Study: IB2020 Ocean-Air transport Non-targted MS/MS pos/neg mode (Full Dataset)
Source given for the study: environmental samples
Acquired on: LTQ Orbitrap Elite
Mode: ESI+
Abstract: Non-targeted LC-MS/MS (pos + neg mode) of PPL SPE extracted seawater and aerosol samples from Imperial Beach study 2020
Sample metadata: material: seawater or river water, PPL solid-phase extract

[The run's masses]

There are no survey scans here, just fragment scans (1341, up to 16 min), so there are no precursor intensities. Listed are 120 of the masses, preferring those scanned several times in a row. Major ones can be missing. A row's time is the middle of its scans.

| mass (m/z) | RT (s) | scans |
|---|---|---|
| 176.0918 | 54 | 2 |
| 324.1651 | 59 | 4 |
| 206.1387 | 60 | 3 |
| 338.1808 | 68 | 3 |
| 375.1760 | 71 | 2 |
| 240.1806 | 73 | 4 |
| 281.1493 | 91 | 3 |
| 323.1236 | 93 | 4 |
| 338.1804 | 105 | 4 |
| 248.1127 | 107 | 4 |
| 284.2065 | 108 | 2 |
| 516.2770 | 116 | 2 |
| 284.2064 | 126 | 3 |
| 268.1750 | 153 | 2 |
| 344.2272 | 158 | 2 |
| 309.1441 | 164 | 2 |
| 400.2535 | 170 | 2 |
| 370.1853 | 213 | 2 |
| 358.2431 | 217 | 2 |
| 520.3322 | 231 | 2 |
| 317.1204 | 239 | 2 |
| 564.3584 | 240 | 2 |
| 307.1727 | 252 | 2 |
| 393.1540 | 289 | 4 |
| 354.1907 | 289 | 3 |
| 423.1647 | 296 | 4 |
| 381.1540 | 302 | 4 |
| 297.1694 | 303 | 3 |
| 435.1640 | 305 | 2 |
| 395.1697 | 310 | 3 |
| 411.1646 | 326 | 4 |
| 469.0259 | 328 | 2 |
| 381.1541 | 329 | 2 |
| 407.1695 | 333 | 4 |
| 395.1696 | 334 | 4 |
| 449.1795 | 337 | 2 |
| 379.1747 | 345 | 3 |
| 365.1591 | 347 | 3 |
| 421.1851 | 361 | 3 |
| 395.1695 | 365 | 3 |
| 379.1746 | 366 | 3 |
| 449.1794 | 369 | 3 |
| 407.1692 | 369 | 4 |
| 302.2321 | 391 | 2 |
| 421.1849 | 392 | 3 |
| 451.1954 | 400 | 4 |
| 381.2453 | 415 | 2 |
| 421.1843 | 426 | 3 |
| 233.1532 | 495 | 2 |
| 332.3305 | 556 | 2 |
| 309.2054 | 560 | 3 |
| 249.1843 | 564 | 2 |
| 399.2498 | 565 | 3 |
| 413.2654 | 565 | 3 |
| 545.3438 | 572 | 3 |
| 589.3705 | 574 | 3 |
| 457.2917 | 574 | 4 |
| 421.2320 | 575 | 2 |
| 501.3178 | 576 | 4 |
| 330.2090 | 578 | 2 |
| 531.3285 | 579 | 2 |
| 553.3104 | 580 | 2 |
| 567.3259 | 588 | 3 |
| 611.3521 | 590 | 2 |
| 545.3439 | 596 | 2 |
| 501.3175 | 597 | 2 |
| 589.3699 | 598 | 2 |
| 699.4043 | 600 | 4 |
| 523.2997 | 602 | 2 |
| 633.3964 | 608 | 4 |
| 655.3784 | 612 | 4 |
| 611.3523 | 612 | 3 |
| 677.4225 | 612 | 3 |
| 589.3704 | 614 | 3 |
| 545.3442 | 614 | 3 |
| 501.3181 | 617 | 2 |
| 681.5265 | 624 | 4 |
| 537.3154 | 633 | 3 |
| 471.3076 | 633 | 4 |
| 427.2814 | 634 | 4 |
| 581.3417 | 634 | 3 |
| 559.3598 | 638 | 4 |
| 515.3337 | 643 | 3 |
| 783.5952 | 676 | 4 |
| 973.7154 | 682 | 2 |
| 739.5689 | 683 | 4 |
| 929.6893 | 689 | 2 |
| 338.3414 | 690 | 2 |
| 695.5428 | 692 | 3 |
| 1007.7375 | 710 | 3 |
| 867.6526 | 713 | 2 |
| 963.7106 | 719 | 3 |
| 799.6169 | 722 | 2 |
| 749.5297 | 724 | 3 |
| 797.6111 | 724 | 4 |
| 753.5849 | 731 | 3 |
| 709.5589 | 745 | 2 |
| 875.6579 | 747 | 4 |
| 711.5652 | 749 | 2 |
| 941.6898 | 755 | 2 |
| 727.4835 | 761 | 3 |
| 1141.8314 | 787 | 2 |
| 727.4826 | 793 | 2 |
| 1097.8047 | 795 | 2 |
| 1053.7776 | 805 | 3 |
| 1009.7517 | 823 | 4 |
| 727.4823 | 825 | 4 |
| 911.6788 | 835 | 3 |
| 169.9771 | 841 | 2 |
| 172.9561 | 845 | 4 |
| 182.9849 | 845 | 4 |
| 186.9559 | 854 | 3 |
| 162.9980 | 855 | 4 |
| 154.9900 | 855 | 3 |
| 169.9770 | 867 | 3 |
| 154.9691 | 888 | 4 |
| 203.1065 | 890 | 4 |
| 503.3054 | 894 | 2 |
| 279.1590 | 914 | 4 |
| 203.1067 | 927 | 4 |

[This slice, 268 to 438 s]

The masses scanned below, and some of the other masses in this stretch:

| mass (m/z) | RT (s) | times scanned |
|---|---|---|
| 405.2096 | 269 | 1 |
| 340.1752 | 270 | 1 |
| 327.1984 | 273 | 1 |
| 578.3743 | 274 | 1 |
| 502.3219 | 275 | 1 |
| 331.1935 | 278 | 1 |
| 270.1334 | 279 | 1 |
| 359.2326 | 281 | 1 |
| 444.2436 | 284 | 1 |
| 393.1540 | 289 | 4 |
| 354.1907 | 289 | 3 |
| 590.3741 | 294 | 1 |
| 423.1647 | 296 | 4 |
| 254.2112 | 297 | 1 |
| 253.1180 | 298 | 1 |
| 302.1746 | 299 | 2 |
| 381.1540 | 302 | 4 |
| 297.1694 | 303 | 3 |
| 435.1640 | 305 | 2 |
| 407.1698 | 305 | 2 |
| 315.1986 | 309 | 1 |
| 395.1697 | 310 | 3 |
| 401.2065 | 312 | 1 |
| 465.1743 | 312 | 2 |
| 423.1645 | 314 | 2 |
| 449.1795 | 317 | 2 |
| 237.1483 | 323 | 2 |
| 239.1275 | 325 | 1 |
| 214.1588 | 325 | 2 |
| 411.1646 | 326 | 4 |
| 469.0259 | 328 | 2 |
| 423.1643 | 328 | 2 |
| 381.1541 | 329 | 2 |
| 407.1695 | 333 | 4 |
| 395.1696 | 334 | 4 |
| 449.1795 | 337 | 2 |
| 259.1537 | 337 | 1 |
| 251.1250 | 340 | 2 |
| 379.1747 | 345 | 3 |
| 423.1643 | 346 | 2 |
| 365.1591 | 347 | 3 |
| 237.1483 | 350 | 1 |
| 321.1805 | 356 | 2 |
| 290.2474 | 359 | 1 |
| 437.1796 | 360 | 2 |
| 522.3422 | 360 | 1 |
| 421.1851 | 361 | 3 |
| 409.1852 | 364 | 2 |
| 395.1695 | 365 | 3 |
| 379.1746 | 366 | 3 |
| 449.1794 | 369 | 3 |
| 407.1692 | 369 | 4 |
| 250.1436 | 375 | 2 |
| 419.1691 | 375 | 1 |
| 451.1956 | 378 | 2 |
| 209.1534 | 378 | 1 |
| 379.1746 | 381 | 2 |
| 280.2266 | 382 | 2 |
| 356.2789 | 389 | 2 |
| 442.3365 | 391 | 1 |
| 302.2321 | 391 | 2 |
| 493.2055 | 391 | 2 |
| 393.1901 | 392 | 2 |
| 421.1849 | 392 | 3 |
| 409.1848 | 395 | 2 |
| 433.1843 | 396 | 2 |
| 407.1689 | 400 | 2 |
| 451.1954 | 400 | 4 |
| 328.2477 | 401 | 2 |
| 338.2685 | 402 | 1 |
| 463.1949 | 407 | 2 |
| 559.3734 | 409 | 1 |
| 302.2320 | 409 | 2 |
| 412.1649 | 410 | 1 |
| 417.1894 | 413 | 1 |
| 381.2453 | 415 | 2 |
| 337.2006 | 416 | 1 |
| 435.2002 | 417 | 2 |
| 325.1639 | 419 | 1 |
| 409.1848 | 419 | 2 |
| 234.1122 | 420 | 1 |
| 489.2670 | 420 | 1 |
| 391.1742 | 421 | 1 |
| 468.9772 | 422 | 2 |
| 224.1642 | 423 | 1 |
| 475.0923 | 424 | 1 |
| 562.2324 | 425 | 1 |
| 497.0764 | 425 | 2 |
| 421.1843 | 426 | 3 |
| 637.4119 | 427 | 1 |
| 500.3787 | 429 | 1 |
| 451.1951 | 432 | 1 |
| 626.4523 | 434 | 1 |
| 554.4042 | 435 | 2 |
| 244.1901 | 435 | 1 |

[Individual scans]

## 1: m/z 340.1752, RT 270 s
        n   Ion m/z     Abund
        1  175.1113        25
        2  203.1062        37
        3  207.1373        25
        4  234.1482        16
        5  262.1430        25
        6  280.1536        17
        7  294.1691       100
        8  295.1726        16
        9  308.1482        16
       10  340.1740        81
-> Ion C17H26NO6+, likely [M+H]+ of C17H25NO6; structure open. (p = 0.98). Class: Carboxylic acids and derivatives.
Peaks:
- 175.1113 C12H15O+ (C5H11NO5 lost)
- 203.1062 C13H15O2+ (C4H11NO4 lost)
- 207.1373 C13H19O2+ (C4H7NO4 lost)
- 234.1482 C14H20NO2+ (C3H6O4 lost)
- 262.1430 C15H20NO3+ (C2H6O3 lost)
- 280.1536 C15H22NO4+ (C2H4O2 lost)
- 294.1691 C16H24NO4+ (CH2O2 lost)
- 308.1482 C16H22NO5+ (CH4O lost)
- 340.1740 C17H26NO6+ precursor

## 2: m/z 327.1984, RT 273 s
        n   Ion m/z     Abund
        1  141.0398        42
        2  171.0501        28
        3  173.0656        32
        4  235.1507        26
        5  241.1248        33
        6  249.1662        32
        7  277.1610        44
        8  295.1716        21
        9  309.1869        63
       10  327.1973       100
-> Ion formula C18H31O3S+; adduct and structure open. (p = 0.97).
Peaks:
- 235.1507 C15H23S+ (C3H8O3 lost)
- 241.1248 C13H21O2S+ (C5H10O lost)
- 249.1662 C16H25S+ (C2H6O3 lost)
- 277.1610 C17H25OS+
- 295.1716 C17H27O2S+ (CH4O lost)
- 309.1869 C18H29O2S+ (H2O lost)
- 327.1973 C18H31O3S+ precursor

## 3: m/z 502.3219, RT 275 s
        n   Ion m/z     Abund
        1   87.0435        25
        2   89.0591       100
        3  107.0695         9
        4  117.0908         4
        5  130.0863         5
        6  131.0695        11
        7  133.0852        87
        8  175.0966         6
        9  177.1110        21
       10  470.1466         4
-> Ion formula C22H48NO11+; adduct and structure open. (p = 1.00).
Chance of each structure:
- NCCOCCOCCOCCOCCOCCOCCOCCOCCOCCOCCO as [M+H]+ (14%)
- C=COCCOCCOCCOCCOCCOCCOCCOCCOCCOCCO as [M+NH4]+ (14%)
- 1,4,7,10,13,16,19,22,25,28,31-undecaoxacyclotritriacontane, C1COCCOCCOCCOCCOCCOCCOCCOCCOCCOCCO1 as [M+NH4]+ (6%)
- CC(C)(C)OC(=O)COCCOCCOCCOCCOCCOCCOCCOCCO as [M+NH4]+ (3%)
- something else (63%)
Peaks:
- 87.0435 C4H7O2+
- 89.0591 C4H9O2+
- 107.0695 C4H11O3+
- 117.0908 C6H13O2+
- 131.0695 C6H11O3+
- 133.0852 C6H13O3+
- 175.0966 C8H15O4+
- 177.1110 C8H17O4+

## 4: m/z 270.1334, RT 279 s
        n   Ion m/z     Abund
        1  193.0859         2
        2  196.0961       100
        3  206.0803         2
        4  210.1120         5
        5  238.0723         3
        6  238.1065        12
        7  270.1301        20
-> Ion formula C13H20NO5+; adduct and structure open. (p = 1.00).
Peaks:
- 196.0961 C10H14NO3+ (C3H6O2 lost)
- 210.1120 C11H16NO3+ (C2H4O2 lost)
- 238.1065 C12H16NO4+ (CH4O lost)
- 270.1301 C13H20NO5+ precursor

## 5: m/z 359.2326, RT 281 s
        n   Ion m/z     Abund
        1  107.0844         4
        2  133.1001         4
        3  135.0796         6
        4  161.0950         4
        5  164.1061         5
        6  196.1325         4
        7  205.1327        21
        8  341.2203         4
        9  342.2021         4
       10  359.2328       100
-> Ion C21H31N2O3+, likely [M+H]+ of C21H30N2O3; structure open. (p = 0.73).
Peaks:
- 107.0844 C8H11+
- 133.1001 C10H13+
- 135.0796 C9H11O+
- 161.0950 C11H13O+ (C10H18N2O2 lost)
- 164.1061 C10H14NO+ (C11H17NO2 lost)
- 196.1325 C11H18NO2+ (C10H13NO lost)
- 205.1327 C12H17N2O+ (C9H14O2 lost)
- 341.2203 C21H29N2O2+ (H2O lost)
- 359.2328 C21H31N2O3+ precursor

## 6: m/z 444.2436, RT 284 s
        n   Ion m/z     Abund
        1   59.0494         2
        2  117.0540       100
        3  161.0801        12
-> Ion C18H38NO11+, likely [M+NH4]+ of C18H34O11; structure open. (p = 0.98).
Chance of each structure for C18H34O11 [M+NH4]+:
- COC(=O)COCCOCCOCCOCCOCCOCCOCC(=O)OC (46%)
- O=C(O)CCOCCOCCOCCOCCOCCOCCOCCC(=O)O (5%)
- something else (49%)
Peaks:
- 117.0540 C5H9O3+
- 161.0801 C7H13O4+

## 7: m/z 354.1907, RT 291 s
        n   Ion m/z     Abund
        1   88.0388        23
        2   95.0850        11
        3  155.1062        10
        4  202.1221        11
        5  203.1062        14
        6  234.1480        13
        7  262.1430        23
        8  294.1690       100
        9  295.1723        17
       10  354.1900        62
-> Ion C18H28NO6+, likely [M+H]+ of C18H27NO6; structure open. (p = 0.95).
Chance of each structure for C18H27NO6 [M+H]+:
- COC(=O)CC1C(C(C)=CC=CC(C)C(=O)OC)CNC1C(=O)OC (in silico) (14%)
- something else (86%)
Peaks:
- 88.0388 C3H6NO2+
- 95.0850 C7H11+
- 155.1062 C9H15O2+ (C9H13NO4 lost)
- 202.1221 C13H16NO+ (C5H12O5 lost)
- 203.1062 C13H15O2+ (C5H13NO4 lost)
- 234.1480 C14H20NO2+ (C4H8O4 lost)
- 262.1430 C15H20NO3+ (C3H8O3 lost)
- 294.1690 C16H24NO4+ (C2H4O2 lost)
- 354.1900 C18H28NO6+ precursor

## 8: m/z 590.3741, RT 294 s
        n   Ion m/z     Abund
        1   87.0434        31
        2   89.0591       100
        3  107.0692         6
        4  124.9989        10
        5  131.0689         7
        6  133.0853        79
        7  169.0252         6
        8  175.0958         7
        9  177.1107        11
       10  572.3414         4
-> Ion C26H56NO13+, likely [M+NH4]+ of C26H52O13; structure open. (p = 0.93).
Chance of each structure:
- CC(C)(C)OC(=O)COCCOCCOCCOCCOCCOCCOCCOCCOCCOCCO as [M+NH4]+ (19%)
- NCCOCCOCCOCCOCCOCCOCCOCCOCCOCCOCCOCCOCCO as [M+H]+ (7%)
- CCOCCOCCOCCOCCOCCOCCOCCOCCOCCOCCOCCC(=O)OC as [M+NH4]+ (5%)
- OCCOCCOCCOCCOCCOCCNCCOCCOCCOCCOCCOCCOCCO as [M+H]+ (4%)
- C1COCCOCCOCCOCCOCCOCCOCCOCCOCCOCCOCCOCCO1 as [M+NH4]+ (4%)
- something else (61%)
Peaks:
- 87.0434 C4H7O2+
- 89.0591 C4H9O2+
- 107.0692 C4H11O3+
- 131.0689 C6H11O3+
- 133.0853 C6H13O3+
- 175.0958 C8H15O4+
- 177.1107 C8H17O4+

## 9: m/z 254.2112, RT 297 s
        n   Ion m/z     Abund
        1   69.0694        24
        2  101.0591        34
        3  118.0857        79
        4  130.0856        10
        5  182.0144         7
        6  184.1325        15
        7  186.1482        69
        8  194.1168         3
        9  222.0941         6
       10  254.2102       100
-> Ion formula C15H28NO2+; adduct and structure open. (p = 1.00).
Peaks:
- 69.0694 C5H9+ (C10H19NO2 lost)
- 101.0591 C5H9O2+ (C10H19N lost)
- 118.0857 C5H12NO2+ (C10H16 lost)
- 130.0856 C6H12NO2+ (C9H16 lost)
- 184.1325 C10H18NO2+ (C5H10 lost)
- 186.1482 C10H20NO2+ (C5H8 lost)
- 254.2102 C15H28NO2+ precursor

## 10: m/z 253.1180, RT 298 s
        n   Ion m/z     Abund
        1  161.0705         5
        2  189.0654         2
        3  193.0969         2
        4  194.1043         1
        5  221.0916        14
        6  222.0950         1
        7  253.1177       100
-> Ion C12H17N2O4+, likely [M+H]+ of C12H16N2O4; structure open. (p = 0.98).
Chance of each structure for C12H16N2O4 [M+H]+:
- COC(=O)Nc1cc(C)c(NC(=O)OC)cc1C (in silico) (11%)
- methyl 3-[5-(3-methoxy-3-oxopropyl)pyrazin-2-yl]propanoate, COC(=O)CCc1cnc(CCC(=O)OC)cn1 (7%)
- COC(=O)CCc1cnc(CCC(=O)OC)nc1 (3%)
- something else (79%)
Peaks:
- 161.0705 C9H9N2O+ (C3H8O3 lost)
- 189.0654 C10H9N2O2+
- 193.0969 C10H13N2O2+ (C2H4O2 lost)
- 194.1043 C10H14N2O2+•
- 221.0916 C11H13N2O3+ (CH4O lost)
- 253.1177 C12H17N2O4+ precursor

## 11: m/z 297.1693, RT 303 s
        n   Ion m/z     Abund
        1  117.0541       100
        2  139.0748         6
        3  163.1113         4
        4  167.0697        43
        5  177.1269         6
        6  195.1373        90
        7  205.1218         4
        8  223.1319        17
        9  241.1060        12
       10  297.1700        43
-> Best ion formula, uncertain: C16H25O5+. (p = 0.82).
Peaks:
- 117.0541 C5H9O3+ (C11H16O2 lost)
- 139.0748 C8H11O2+ (C8H14O3 lost)
- 167.0697 C9H11O3+ (C7H14O2 lost)
- 177.1269 C12H17O+ (C4H8O4 lost)
- 195.1373 C12H19O2+ (C4H6O3 lost)
- 205.1218 C13H17O2+ (C3H8O3 lost)
- 223.1319 C13H19O3+ (C3H6O2 lost)
- 241.1060 C12H17O5+ (C4H8 lost)
- 297.1700 C16H25O5+ precursor

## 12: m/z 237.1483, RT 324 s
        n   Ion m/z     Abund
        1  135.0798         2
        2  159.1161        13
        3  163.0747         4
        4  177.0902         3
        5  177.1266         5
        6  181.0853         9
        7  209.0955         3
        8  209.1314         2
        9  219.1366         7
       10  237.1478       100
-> Ion formula C14H21O3+; adduct and structure open. (p = 1.00).
Peaks:
- 135.0798 C9H11O+ (C5H10O2 lost)
- 159.1161 C12H15+ (C2H6O3 lost)
- 163.0747 C10H11O2+ (C4H10O lost)
- 177.0902 C11H13O2+ (C3H8O lost)
- 177.1266 C12H17O+ (C2H4O2 lost)
- 181.0853 C10H13O3+ (C4H8 lost)
- 219.1366 C14H19O2+ (H2O lost)
- 237.1478 C14H21O3+ precursor

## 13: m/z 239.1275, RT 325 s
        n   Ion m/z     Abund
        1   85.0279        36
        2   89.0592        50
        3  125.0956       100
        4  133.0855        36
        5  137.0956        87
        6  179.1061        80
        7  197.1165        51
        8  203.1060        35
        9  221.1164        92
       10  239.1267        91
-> Ion C13H19O4+, likely [M+H]+ of C13H18O4; structure open. (p = 0.93).
Peaks:
- 85.0279 C4H5O2+ (C9H14O2 lost)
- 89.0592 C4H9O2+ (C9H10O2 lost)
- 125.0956 C8H13O+ (C5H6O3 lost)
- 133.0855 C6H13O3+ (C7H6O lost)
- 137.0956 C9H13O+ (C4H6O3 lost)
- 179.1061 C11H15O2+ (C2H4O2 lost)
- 197.1165 C11H17O3+ (C2H2O lost)
- 203.1060 C13H15O2+ (2 H2O lost)
- 221.1164 C13H17O3+ (H2O lost)
- 239.1267 C13H19O4+ precursor

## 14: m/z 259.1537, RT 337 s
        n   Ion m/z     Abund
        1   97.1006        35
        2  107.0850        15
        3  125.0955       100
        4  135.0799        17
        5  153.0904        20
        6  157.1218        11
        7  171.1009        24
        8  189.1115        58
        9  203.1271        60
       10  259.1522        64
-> Ion C13H23O5+, likely [M+H]+ of C13H22O5; structure open. (p = 0.70).
Peaks:
- 97.1006 C7H13+ (C6H10O5 lost)
- 107.0850 C8H11+ (C5H12O5 lost)
- 125.0955 C8H13O+ (C5H10O4 lost)
- 135.0799 C9H11O+
- 153.0904 C9H13O2+ (C4H10O3 lost)
- 157.1218 C9H17O2+ (C4H6O3 lost)
- 171.1009 C9H15O3+ (C4H8O2 lost)
- 189.1115 C9H17O4+ (C4H6O lost)
- 203.1271 C10H19O4+ (C3H4O lost)
- 259.1522 C13H23O5+ precursor

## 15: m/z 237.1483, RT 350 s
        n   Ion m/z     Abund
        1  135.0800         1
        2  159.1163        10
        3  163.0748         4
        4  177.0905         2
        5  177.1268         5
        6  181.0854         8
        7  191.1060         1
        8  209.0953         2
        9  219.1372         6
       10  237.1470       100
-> Ion formula C14H21O3+; adduct and structure open. (p = 1.00).
Peaks:
- 135.0800 C9H11O+ (C5H10O2 lost)
- 159.1163 C12H15+ (C2H6O3 lost)
- 163.0748 C10H11O2+ (C4H10O lost)
- 177.0905 C11H13O2+ (C3H8O lost)
- 177.1268 C12H17O+ (C2H4O2 lost)
- 181.0854 C10H13O3+ (C4H8 lost)
- 191.1060 C12H15O2+ (C2H6O lost)
- 219.1372 C14H19O2+ (H2O lost)
- 237.1470 C14H21O3+ precursor

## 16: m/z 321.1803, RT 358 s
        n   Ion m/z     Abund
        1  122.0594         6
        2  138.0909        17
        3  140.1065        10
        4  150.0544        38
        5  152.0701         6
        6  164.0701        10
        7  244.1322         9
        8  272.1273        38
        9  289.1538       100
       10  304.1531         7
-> Ion formula C17H25N2O4+; adduct and structure open. (p = 0.99).
Peaks:
- 122.0594 C7H8NO+ (C10H17NO3 lost)
- 138.0909 C8H12NO+ (C9H13NO3 lost)
- 140.1065 C8H14NO+ (C9H11NO3 lost)
- 150.0544 C8H8NO2+ (C9H17NO2 lost)
- 152.0701 C8H10NO2+ (C9H15NO2 lost)
- 164.0701 C9H10NO2+ (C8H15NO2 lost)
- 244.1322 C15H18NO2+ (C2H7NO2 lost)
- 272.1273 C16H18NO3+
- 289.1538 C16H21N2O3+ (CH4O lost)
- 304.1531 C17H22NO4+ (NH3 lost)

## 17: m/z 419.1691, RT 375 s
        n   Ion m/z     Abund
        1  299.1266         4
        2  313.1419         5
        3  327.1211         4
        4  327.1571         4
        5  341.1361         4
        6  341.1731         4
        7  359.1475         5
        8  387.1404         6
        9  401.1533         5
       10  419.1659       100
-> Best ion formula, uncertain: C22H27O8+. (p = 0.88).
Peaks:
- 299.1266 C18H19O4+ (C4H8O4 lost)
- 313.1419 C19H21O4+ (C3H6O4 lost)
- 327.1211 C19H19O5+ (C3H8O3 lost)
- 327.1571 C20H23O4+ (C2H4O4 lost)
- 341.1361 C20H21O5+ (C2H6O3 lost)
- 341.1731 C21H25O4+ (CH2O4 lost)
- 359.1475 C20H23O6+ (C2H4O2 lost)
- 387.1404 C21H23O7+ (CH4O lost)
- 419.1659 C22H27O8+ precursor

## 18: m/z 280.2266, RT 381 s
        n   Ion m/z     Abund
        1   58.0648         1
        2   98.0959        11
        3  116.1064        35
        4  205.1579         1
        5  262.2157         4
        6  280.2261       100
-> Ion C17H30NO2+, likely [M+H]+ of C17H29NO2; structure open. (p = 0.99).
Peaks:
- 98.0959 C6H12N+ (C11H18O2 lost)
- 116.1064 C6H14NO+ (C11H16O lost)
- 262.2157 C17H28NO+ (H2O lost)
- 280.2261 C17H30NO2+ precursor

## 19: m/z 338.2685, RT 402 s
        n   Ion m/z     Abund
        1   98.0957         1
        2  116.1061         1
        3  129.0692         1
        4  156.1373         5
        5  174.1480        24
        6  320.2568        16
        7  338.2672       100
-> Ion formula C20H36NO3+; adduct and structure open. (p = 1.00).
Peaks:
- 98.0957 C6H12N+
- 116.1061 C6H14NO+
- 129.0692 C10H9+
- 156.1373 C9H18NO+ (C11H18O2 lost)
- 174.1480 C9H20NO2+ (C11H16O lost)
- 320.2568 C20H34NO2+ (H2O lost)
- 338.2672 C20H36NO3+ precursor

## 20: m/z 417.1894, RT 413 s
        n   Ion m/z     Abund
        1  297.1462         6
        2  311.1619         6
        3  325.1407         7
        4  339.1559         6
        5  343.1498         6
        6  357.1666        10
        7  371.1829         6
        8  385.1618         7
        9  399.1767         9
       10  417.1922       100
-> Neutral losses: H2O to 399.1767, CH4O to 385.1618, CH2O2 to 371.1829, C2H4O2 to 357.1666.

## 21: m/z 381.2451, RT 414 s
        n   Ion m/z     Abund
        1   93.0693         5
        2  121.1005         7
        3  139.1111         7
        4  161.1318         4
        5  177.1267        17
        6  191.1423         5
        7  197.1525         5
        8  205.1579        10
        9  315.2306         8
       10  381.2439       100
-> Formula candidates: C22H37O3S+ 0.75. Under C22H37O3S+: fragments: 315.2306 C21H31O2+, 205.1579 C14H21O+, 197.1525 C12H21O2+, 191.1423 C13H19O+, 177.1267 C12H17O+, 161.1318 C12H17+, 139.1111 C9H15O+, 121.1005 C9H13+, 93.0693 C7H9+.

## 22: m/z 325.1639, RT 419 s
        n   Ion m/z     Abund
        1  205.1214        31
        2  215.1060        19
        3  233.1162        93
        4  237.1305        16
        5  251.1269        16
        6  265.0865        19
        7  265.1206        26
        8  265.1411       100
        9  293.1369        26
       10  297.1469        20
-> Neutral losses: CH4O to 293.1369, C2H4O2 to 265.1411. Formula candidates: C17H25O6+ 0.64. The first would be C17H24O6 as [M+H]+. Under C17H25O6+: assigned product ions: 293.1369 C16H21O5+, 265.1411 C15H21O4+, 251.1269 C14H19O4+, 233.1162 C14H17O3+, 215.1060 C14H15O2+, 205.1214 C13H17O2+.

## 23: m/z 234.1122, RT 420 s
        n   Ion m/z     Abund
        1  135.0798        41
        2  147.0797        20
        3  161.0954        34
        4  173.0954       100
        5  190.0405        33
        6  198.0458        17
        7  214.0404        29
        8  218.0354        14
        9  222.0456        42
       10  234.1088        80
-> Ion formula C13H16NO3+; adduct and structure open. (p = 1.00).
Peaks:
- 135.0798 C9H11O+ (C4H5NO2 lost)
- 147.0797 C10H11O+ (C3H5NO2 lost)
- 161.0954 C11H13O+ (C2H3NO2 lost)
- 173.0954 C12H13O+ (CH3NO2 lost)
- 234.1088 C13H16NO3+ precursor

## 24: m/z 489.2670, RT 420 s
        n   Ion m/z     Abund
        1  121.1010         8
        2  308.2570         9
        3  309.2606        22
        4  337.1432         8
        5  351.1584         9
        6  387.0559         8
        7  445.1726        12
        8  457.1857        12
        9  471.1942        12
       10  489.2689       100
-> Best ion formula, uncertain: C22H42NaO10+. Another ion of the same compound would help confirm this.

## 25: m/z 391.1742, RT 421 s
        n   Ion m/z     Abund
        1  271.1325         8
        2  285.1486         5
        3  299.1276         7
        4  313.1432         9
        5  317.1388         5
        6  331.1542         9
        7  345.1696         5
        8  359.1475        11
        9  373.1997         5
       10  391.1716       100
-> Ion C21H27O7+, likely [M+H]+ of C21H26O7; structure open.

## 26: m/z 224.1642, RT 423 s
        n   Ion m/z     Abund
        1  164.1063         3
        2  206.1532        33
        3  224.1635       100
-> Ion C13H22NO2+, likely [M+H]+ of C13H21NO2; structure open. (p = 0.87).
Peaks:
- 164.1063 C10H14NO+ (C3H8O lost)
- 206.1532 C13H20NO+ (H2O lost)
- 224.1635 C13H22NO2+ precursor

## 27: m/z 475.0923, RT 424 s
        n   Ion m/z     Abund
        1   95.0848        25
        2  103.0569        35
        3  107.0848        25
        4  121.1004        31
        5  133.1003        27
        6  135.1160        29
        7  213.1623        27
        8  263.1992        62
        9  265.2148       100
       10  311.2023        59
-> Low-mass fragments fit 135.1160 C10H15+, 133.1003 C10H13+, 121.1004 C9H13+, 107.0848 C8H11+, 95.0848 C7H11+.

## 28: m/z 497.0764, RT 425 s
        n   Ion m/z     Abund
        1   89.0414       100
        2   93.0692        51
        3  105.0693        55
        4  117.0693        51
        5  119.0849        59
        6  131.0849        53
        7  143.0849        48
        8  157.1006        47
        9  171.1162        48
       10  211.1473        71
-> Low-mass fragments fit 171.1162 C13H15+, 157.1006 C12H13+, 143.0849 C11H11+, 131.0849 C10H11+, 119.0849 C9H11+, 117.0693 C9H9+, 105.0693 C8H9+, 93.0692 C7H9+.

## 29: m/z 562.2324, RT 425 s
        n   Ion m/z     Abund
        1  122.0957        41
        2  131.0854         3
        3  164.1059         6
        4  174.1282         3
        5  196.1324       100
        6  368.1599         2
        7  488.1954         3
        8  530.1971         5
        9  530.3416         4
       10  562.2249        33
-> Low-mass fragments fit 164.1059 C10H14NO+, 122.0957 C8H12N+. Formula candidates: C34H32N3O5+ 0.33.

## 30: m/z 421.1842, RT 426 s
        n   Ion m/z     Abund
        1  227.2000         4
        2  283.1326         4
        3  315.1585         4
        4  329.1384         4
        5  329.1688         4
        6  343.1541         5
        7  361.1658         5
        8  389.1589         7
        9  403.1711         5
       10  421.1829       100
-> Ion C22H29O8+, likely [M+H]+ of C22H28O8; structure open.

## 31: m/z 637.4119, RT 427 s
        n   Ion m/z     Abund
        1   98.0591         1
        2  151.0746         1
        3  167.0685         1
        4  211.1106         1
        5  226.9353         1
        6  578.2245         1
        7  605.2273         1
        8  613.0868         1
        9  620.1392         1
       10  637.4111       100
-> Ion formula C30H62NaO12+; adduct and structure open. Another ion of the same compound would help confirm this.

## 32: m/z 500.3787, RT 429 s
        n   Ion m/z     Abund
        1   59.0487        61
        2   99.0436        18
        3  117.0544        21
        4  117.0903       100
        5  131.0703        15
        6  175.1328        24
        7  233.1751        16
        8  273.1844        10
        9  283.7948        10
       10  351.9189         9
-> Likely PPG (8), CC(O)COC(C)COC(C)COC(C)COC(C)COC(C)COC(C)COC(C)CO (C24H50O9, [M+NH4]+). (p = 0.82).
Chance of each structure for C24H50O9 [M+NH4]+:
- PPG (8), CC(O)COC(C)COC(C)COC(C)COC(C)COC(C)COC(C)COC(C)CO (82%)
- something else (18%)
Peaks:
- 59.0487 C3H7O+
- 99.0436 C5H7O2+
- 117.0544 C5H9O3+
- 117.0903 C6H13O2+
- 131.0703 C6H11O3+
- 175.1328 C9H19O3+
- 273.1844 C18H25O2+

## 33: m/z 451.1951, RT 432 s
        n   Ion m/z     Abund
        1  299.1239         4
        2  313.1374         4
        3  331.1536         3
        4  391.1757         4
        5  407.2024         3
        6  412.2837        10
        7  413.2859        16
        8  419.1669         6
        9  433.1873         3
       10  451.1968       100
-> Neutral losses: CH4O to 419.1669.

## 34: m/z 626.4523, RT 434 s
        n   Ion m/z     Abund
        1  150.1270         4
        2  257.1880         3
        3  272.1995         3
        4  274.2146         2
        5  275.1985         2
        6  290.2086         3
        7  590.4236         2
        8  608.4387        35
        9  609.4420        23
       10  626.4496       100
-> Best ion formula, uncertain: C37H60N3O5+. (p = 0.69).
Peaks:
- 150.1270 C10H16N+
- 257.1880 C18H25O+
- 272.1995 C18H26NO+
- 274.2146 C18H28NO+
- 275.1985 C18H27O2+
- 608.4387 C37H58N3O4+ (H2O lost)
- 626.4496 C37H60N3O5+ precursor

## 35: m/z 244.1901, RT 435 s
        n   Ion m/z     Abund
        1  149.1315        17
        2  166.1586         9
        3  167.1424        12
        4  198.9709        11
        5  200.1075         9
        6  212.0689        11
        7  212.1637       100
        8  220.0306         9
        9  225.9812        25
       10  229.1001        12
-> Ion formula C13H26NO3+; adduct and structure open. This scan alone may not settle the call. (p = 0.96).
Peaks:
- 149.1315 C11H17+
- 166.1586 C11H20N+ (C2H6O3 lost)
- 167.1424 C11H19O+ (C2H7NO2 lost)
- 212.1637 C12H22NO2+ (CH4O lost)

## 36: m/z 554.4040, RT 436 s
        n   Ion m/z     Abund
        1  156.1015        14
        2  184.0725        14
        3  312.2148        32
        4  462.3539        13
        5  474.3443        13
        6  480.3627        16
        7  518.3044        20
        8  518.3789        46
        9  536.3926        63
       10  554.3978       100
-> Neutral losses: H2O to 536.3926. Low-mass fragments fit 156.1015 C8H14NO2+.

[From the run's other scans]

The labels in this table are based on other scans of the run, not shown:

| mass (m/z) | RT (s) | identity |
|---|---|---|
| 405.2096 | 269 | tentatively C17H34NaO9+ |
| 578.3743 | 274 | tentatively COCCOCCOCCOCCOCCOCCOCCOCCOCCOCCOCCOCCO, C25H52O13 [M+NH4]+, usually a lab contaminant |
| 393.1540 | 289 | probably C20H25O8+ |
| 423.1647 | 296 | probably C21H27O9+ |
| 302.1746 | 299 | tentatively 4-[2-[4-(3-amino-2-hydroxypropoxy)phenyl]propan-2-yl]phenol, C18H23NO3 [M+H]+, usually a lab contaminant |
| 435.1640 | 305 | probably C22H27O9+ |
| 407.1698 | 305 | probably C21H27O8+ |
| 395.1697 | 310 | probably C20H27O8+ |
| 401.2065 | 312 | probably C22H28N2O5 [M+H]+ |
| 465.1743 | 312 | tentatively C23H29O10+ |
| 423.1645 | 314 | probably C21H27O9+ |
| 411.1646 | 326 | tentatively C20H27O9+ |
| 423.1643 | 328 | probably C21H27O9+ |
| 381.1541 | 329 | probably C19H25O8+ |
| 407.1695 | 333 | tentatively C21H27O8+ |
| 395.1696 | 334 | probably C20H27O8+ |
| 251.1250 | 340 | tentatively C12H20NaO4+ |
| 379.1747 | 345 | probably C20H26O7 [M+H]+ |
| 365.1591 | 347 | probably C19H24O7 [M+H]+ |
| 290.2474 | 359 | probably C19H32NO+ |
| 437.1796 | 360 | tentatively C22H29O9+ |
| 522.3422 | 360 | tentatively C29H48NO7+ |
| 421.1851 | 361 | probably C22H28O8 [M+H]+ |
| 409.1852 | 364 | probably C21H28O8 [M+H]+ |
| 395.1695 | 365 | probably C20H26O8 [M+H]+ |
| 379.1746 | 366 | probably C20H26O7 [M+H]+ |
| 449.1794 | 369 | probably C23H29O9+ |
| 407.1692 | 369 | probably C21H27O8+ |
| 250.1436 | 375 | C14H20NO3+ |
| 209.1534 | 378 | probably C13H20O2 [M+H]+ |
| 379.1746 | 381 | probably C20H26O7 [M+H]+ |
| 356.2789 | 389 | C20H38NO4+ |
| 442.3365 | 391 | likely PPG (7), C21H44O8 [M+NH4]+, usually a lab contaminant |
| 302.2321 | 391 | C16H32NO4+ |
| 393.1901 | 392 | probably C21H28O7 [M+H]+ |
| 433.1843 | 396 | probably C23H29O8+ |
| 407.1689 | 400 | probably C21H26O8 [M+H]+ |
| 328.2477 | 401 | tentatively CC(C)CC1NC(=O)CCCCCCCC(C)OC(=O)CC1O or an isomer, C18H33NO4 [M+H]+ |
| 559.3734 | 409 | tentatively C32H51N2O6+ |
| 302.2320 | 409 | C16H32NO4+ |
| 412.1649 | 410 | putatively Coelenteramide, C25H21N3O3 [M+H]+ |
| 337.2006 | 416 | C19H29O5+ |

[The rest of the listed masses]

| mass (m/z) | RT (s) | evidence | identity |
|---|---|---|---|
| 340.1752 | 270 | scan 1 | probably C17H25NO6 [M+H]+ |
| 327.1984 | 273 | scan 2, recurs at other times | C18H31O3S+ (perhaps background, or a peak's tail) |
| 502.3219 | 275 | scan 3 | C22H48NO11+ |
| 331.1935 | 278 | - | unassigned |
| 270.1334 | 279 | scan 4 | C13H20NO5+ |
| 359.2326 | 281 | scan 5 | probably C21H30N2O3 [M+H]+ |
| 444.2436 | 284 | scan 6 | probably C18H34O11 [M+NH4]+ |
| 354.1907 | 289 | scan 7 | probably C18H27NO6 [M+H]+ |
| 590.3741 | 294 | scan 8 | probably C26H52O13 [M+NH4]+ |
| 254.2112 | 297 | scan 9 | C15H28NO2+ |
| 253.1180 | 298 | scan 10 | probably C12H16N2O4 [M+H]+ |
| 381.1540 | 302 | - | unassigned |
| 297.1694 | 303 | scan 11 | tentatively C16H25O5+ |
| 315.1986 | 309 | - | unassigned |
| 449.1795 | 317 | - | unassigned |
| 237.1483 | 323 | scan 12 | C14H21O3+ |
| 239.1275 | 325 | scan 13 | probably C13H18O4 [M+H]+ |
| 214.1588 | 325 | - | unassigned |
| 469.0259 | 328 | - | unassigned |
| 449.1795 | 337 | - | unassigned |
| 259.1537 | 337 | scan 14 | probably C13H22O5 [M+H]+ |
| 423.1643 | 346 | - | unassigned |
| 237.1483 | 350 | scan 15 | C14H21O3+ |
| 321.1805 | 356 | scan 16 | C17H25N2O4+ |
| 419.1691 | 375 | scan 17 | tentatively C22H27O8+ |
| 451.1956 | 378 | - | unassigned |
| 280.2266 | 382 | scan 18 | probably C17H29NO2 [M+H]+ |
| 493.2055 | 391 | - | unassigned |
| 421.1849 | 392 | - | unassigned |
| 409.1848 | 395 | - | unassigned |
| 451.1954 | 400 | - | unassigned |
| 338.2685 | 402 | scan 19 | C20H36NO3+ |
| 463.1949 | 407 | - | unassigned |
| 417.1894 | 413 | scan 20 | unassigned |
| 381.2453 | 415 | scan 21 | unassigned |
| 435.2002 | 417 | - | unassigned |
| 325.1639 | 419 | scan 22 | unassigned |
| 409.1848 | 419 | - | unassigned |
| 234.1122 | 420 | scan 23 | C13H16NO3+ |
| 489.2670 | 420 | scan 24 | tentatively C22H42NaO10+ |
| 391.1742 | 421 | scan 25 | probably C21H26O7 [M+H]+ |
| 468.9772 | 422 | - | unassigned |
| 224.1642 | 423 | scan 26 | probably C13H21NO2 [M+H]+ |
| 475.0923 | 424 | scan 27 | unassigned |
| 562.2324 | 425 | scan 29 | unassigned |
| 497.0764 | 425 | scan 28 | unassigned |
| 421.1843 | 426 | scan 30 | probably C22H28O8 [M+H]+ |
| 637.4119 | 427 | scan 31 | probably C30H62NaO12+ |
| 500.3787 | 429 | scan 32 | likely PPG (8), C24H50O9 [M+NH4]+, usually a lab contaminant |
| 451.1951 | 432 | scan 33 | unassigned |
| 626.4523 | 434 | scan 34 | tentatively C37H60N3O5+ |
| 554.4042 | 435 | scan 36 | unassigned |
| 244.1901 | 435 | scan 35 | probably C13H26NO3+ |